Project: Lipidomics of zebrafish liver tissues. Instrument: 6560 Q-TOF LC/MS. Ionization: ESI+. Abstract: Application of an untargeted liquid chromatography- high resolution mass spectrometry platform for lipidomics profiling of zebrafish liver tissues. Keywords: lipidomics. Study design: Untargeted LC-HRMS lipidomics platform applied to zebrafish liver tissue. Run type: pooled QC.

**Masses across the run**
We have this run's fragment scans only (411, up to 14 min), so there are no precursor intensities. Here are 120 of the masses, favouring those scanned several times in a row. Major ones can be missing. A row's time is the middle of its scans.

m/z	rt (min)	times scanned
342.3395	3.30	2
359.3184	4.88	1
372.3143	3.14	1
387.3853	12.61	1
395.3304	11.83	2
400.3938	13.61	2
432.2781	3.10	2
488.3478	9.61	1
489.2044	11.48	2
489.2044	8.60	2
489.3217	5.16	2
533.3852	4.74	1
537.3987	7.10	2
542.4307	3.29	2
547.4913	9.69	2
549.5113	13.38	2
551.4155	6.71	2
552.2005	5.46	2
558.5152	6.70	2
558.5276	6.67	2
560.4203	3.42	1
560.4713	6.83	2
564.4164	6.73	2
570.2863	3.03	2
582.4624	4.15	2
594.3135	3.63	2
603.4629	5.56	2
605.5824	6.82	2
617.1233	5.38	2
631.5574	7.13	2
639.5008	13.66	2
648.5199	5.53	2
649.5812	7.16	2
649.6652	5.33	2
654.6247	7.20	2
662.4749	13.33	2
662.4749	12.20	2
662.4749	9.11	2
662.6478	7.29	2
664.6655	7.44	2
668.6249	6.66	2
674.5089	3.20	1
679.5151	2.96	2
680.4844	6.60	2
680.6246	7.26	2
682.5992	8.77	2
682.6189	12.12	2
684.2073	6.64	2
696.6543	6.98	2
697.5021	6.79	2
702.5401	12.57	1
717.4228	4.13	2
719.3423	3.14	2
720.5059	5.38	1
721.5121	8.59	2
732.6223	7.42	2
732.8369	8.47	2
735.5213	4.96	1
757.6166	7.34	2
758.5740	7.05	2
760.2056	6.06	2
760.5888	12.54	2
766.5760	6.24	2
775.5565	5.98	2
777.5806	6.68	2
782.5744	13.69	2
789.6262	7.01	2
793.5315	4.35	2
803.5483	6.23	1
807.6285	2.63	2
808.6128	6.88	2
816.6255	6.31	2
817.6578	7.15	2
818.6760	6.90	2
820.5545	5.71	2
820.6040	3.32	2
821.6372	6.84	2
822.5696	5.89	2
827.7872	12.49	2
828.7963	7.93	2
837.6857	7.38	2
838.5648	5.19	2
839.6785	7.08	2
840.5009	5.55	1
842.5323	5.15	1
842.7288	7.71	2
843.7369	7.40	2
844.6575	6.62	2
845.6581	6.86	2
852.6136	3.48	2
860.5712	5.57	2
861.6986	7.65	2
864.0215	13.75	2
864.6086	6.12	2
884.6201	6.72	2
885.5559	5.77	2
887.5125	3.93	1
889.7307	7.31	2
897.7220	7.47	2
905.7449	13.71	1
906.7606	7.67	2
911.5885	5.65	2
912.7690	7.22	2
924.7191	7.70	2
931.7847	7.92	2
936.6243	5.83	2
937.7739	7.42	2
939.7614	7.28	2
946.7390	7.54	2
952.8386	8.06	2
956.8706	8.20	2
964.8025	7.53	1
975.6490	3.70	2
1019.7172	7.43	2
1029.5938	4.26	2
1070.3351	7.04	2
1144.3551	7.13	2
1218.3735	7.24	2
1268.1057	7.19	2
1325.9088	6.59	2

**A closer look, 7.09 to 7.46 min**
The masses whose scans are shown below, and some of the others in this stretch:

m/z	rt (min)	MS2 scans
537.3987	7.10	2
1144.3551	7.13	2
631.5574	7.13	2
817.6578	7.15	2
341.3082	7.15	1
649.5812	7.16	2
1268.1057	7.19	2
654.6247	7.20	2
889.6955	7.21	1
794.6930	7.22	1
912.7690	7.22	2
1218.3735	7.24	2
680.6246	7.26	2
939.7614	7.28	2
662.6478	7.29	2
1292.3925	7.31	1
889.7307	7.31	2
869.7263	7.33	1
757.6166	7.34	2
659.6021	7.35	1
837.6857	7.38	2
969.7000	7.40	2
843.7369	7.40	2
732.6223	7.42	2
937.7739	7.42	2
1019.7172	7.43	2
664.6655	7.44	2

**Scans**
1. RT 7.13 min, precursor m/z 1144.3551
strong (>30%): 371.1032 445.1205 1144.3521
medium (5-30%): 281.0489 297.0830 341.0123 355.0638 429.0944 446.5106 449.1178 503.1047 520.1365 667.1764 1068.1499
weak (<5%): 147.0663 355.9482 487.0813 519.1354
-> Reads as siloxane background ion. Estimated probability 0.95.

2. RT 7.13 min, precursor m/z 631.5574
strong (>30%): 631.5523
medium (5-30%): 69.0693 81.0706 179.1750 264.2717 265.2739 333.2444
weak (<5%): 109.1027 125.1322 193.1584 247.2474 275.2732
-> Fragments with one fitting formula: 125.1322 C9H17+, 81.0706 C6H9+, 69.0693 C5H9+.

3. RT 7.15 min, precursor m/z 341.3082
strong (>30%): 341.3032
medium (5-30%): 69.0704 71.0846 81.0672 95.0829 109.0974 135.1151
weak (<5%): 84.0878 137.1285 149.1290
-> Composition C21H41O3+; not identified further.

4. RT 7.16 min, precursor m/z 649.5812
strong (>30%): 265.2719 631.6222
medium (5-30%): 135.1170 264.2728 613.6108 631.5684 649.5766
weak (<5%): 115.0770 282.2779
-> Ion formula probably C41H77O5+. Another ion of the same compound would help confirm this. Much of the strong signal is not assigned to this ion.

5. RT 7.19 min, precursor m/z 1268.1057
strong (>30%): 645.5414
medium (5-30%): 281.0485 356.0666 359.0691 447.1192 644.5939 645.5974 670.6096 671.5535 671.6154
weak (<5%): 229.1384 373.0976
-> Ion formula probably C78H148NaO10+. Another ion of the same compound would help confirm this. Much of the strong signal is not assigned to this ion.

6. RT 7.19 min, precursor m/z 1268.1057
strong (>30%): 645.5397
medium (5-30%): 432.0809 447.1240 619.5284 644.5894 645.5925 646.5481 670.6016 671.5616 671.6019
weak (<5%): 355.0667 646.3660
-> Ion formula probably C78H148NaO10+. Another ion of the same compound would help confirm this. Much of the strong signal is not assigned to this ion.

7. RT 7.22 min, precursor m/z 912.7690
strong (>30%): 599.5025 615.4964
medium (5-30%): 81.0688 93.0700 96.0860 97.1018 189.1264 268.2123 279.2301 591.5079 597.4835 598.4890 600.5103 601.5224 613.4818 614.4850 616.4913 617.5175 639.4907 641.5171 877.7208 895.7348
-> Ion formula probably C57H102NO7+.
Assigned peaks: 895.7348 C57H99O7+ | 641.5171 C41H69O5+ | 617.5175 C39H69O5+ | 616.4913 C38H66NO5+ | 615.4964 C39H67O5+ | 613.4818 C39H65O5+ | 601.5224 C39H69O4+ | 599.5025 C39H67O4+ | 597.4835 C39H65O4+ | 279.2301 C18H31O2+ | 189.1264 C13H17O+ | 97.1018 C7H13+ | 93.0700 C7H9+ | 81.0688 C6H9+

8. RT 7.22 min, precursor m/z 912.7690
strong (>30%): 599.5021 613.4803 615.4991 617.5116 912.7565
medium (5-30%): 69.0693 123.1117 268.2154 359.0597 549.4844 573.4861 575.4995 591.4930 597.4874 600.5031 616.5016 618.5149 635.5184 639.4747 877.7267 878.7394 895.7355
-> Ion formula probably C57H102NO7+.
Assigned peaks: 912.7565 C57H102NO7+ (precursor) | 895.7355 C57H99O7+ | 878.7394 C57H98O6+• | 877.7267 C57H97O6+ | 617.5116 C39H69O5+ | 615.4991 C39H67O5+ | 613.4803 C39H65O5+ | 599.5021 C39H67O4+ | 597.4874 C39H65O4+ | 575.4995 C37H67O4+ | 573.4861 C37H65O4+ | 549.4844 C35H65O4+ | 69.0693 C5H9+

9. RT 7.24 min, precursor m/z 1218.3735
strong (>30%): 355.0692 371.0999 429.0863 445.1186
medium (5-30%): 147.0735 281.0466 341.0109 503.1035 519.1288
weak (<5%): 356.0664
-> Reads as siloxane background ion. Estimated probability 0.95.

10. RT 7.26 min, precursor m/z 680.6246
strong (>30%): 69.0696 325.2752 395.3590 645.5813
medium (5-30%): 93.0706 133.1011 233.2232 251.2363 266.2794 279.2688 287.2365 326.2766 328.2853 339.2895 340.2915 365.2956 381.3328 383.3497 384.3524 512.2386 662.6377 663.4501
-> Level 3: DG 39:2 | C42H78O5 | [M+NH4]+.
Assigned peaks: 645.5813 C42H77O4+ | 383.3497 C24H47O3+ | 339.2895 C21H39O3+ | 328.2853 C19H38NO3+ | 325.2752 C20H37O3+ | 287.2365 C20H31O+ | 279.2688 C19H35O+ | 251.2363 C17H31O+ | 133.1011 C10H13+ | 93.0706 C7H9+ | 69.0696 C5H9+

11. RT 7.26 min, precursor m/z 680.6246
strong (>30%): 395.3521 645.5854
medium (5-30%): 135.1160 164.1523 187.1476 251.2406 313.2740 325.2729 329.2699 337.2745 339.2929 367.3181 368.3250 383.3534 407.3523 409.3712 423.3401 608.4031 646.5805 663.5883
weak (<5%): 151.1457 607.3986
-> Composition C42H82NO5+; not identified further. Estimated probability 1.00. Class: Glycerolipids.
Assigned peaks: 663.5883 C42H79O5+ | 646.5805 C41H76NO4+ | 407.3523 C26H47O3+ | 395.3521 C25H47O3+ | 383.3534 C24H47O3+ | 367.3181 C23H43O3+ | 339.2929 C24H37N+• | 337.2745 C21H37O3+ | 329.2699 C19H37O4+ | 325.2729 C20H37O3+ | 313.2740 C19H37O3+ | 187.1476 C14H19+ | 135.1160 C10H15+

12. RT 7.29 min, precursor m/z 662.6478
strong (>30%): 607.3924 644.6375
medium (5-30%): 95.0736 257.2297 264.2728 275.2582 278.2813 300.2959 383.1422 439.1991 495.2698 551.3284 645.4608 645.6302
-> Composition C43H84NO3+; not identified further. This scan alone may not settle the call. Much of the strong signal is not assigned to this ion.

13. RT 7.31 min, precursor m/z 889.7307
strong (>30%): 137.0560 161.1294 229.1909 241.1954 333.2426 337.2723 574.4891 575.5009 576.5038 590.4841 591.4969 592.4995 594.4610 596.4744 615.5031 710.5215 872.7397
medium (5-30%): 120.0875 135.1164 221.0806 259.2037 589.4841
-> Fragments with one fitting formula: 135.1164 C10H15+.

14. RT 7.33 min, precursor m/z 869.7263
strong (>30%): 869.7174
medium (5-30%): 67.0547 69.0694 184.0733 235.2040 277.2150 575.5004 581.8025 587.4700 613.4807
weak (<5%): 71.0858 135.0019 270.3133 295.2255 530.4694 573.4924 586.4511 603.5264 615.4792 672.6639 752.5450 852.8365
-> Fragments with one fitting formula: 71.0858 C5H11+, 69.0694 C5H9+, 67.0547 C5H7+.

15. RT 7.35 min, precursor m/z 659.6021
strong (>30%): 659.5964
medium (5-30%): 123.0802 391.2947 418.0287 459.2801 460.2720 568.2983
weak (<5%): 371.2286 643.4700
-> Ion formula probably C43H79O4+. This scan alone may not settle the call.

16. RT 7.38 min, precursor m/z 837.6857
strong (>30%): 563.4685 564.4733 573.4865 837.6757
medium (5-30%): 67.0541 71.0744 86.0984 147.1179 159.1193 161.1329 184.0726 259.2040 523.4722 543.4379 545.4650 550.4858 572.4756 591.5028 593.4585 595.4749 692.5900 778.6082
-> Tentatively the lipid SM 42:1;O2 (C47H95N2O6P, [M+Na]+). This scan alone may not settle the call. Estimated probability 0.51.
Assigned peaks: 837.6757 C47H95N2NaO6P+ (precursor) | 778.6082 C44H86NNaO6P+ | 572.4756 C31H68NNaO4P+ | 564.4733 C31H67NO5P+ | 161.1329 C12H17+ | 67.0541 C5H7+

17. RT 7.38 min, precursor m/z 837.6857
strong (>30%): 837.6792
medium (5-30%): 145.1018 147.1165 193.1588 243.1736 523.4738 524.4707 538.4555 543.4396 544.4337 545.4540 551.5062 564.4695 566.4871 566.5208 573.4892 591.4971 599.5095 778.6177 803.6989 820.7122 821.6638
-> Ion formula probably C53H90NO6+. What was isolated is the M+1 isotope of that ion. Estimated probability 0.63.

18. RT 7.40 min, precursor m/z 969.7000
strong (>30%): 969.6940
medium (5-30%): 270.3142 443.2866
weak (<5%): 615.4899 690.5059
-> Ion formula probably C63H94NaO6+. Another ion of the same compound would help confirm this.

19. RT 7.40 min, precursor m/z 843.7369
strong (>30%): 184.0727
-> Lipid: SM 44:1;O2 (C49H99N2O6P, [M+H]+).
Assigned peaks: 184.0727 C5H15NO4P+

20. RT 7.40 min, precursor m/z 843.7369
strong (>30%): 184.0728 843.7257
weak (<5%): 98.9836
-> [M+H]+ of SM 44:1;O2, C49H99N2O6P (rule-based lipid annotation).
Assigned peaks: 843.7257 C49H100N2O6P+ (precursor) | 184.0728 C5H15NO4P+ | 98.9836 H4O4P+

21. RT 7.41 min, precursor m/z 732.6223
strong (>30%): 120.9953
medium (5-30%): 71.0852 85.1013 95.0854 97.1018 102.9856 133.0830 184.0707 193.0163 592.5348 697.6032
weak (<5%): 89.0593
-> Ion formula probably C42H86NO6S+. Estimated probability 0.68.
Ranked candidates for C42H82O6S [M+NH4]+: octadecyl 3-(3-octadecoxy-3-oxopropyl)sulfonylpropanoate, CCCCCCCCCCCCCCCCCCOC(=O)CCS(=O)(=O)CCC(=O)OCCCCCCCCCCCCCCCCCC: 23% | not listed: 77%
Assigned peaks: 193.0163 C6H9O5S+ | 120.9953 C3H5O3S+ | 102.9856 C3H3O2S+ | 97.1018 C7H13+ | 95.0854 C7H11+ | 85.1013 C6H13+ | 71.0852 C5H11+

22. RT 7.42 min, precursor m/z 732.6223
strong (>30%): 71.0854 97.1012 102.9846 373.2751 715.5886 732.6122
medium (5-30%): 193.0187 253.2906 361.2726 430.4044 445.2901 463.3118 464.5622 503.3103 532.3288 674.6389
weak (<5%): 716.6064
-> Ion formula probably C42H86NO6S+. This scan alone may not settle the call. Estimated probability 0.73.
Ranked candidates for C42H82O6S [M+NH4]+: octadecyl 3-(3-octadecoxy-3-oxopropyl)sulfonylpropanoate, CCCCCCCCCCCCCCCCCCOC(=O)CCS(=O)(=O)CCC(=O)OCCCCCCCCCCCCCCCCCC: 23% | CC(C)CCCCCCCCCCCCCCCOC(=O)CCS(=O)(=O)CCC(=O)OCCCCCCCCCCCCCCCC(C)C (in silico): 4% | not listed: 73%
Assigned peaks: 732.6122 C42H86NO6S+ (precursor) | 715.5886 C42H83O6S+ | 430.4044 C26H56NOS+ | 361.2726 C23H37O3+ | 102.9846 C3H3O2S+ | 97.1012 C7H13+ | 71.0854 C5H11+

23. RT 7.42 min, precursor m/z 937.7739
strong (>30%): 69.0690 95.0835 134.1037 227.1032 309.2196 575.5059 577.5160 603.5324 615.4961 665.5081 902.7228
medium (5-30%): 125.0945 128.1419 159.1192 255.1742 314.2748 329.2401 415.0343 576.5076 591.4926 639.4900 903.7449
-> Ion formula probably C59H102NO7+. What was isolated is the M+1 isotope of that ion. Estimated probability 0.66.

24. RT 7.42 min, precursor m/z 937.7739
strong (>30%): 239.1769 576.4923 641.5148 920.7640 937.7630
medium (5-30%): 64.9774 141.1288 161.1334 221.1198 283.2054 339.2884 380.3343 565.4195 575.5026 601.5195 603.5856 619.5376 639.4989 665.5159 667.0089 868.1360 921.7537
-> Ion formula probably C59H102NO7+. What was isolated is the M+1 isotope of that ion. Estimated probability 0.59.

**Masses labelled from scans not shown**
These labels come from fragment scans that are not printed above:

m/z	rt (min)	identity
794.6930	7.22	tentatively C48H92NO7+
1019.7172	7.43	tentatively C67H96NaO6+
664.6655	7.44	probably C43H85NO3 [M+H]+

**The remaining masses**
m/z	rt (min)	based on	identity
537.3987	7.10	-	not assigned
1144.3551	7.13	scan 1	probably a siloxane background ion
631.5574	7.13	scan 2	not assigned
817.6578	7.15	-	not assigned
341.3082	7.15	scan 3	probably C21H41O3+
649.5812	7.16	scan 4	tentatively C41H77O5+ (the spectrum may be mixed)
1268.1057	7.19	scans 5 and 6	tentatively C78H148NaO10+ (the spectrum may be mixed)
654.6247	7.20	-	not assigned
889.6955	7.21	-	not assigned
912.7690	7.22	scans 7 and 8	tentatively C57H102NO7+
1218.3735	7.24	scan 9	probably a siloxane background ion
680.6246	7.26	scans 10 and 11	DG 39:2, C42H78O5 [M+NH4]+
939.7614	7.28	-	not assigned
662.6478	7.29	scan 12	probably C43H84NO3+ (the spectrum may be mixed)
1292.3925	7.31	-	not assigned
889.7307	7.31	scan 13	not assigned
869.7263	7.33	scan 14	not assigned
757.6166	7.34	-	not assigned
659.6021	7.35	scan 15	tentatively C43H79O4+
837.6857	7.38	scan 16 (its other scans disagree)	tentatively SM 42:1;O2, C47H95N2O6P [M+Na]+
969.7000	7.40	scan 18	tentatively C63H94NaO6+
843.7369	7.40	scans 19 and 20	SM 44:1;O2, C49H99N2O6P [M+H]+
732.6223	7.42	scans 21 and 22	tentatively C42H86NO6S+
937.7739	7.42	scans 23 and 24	perhaps an isotope peak of C59H102NO7+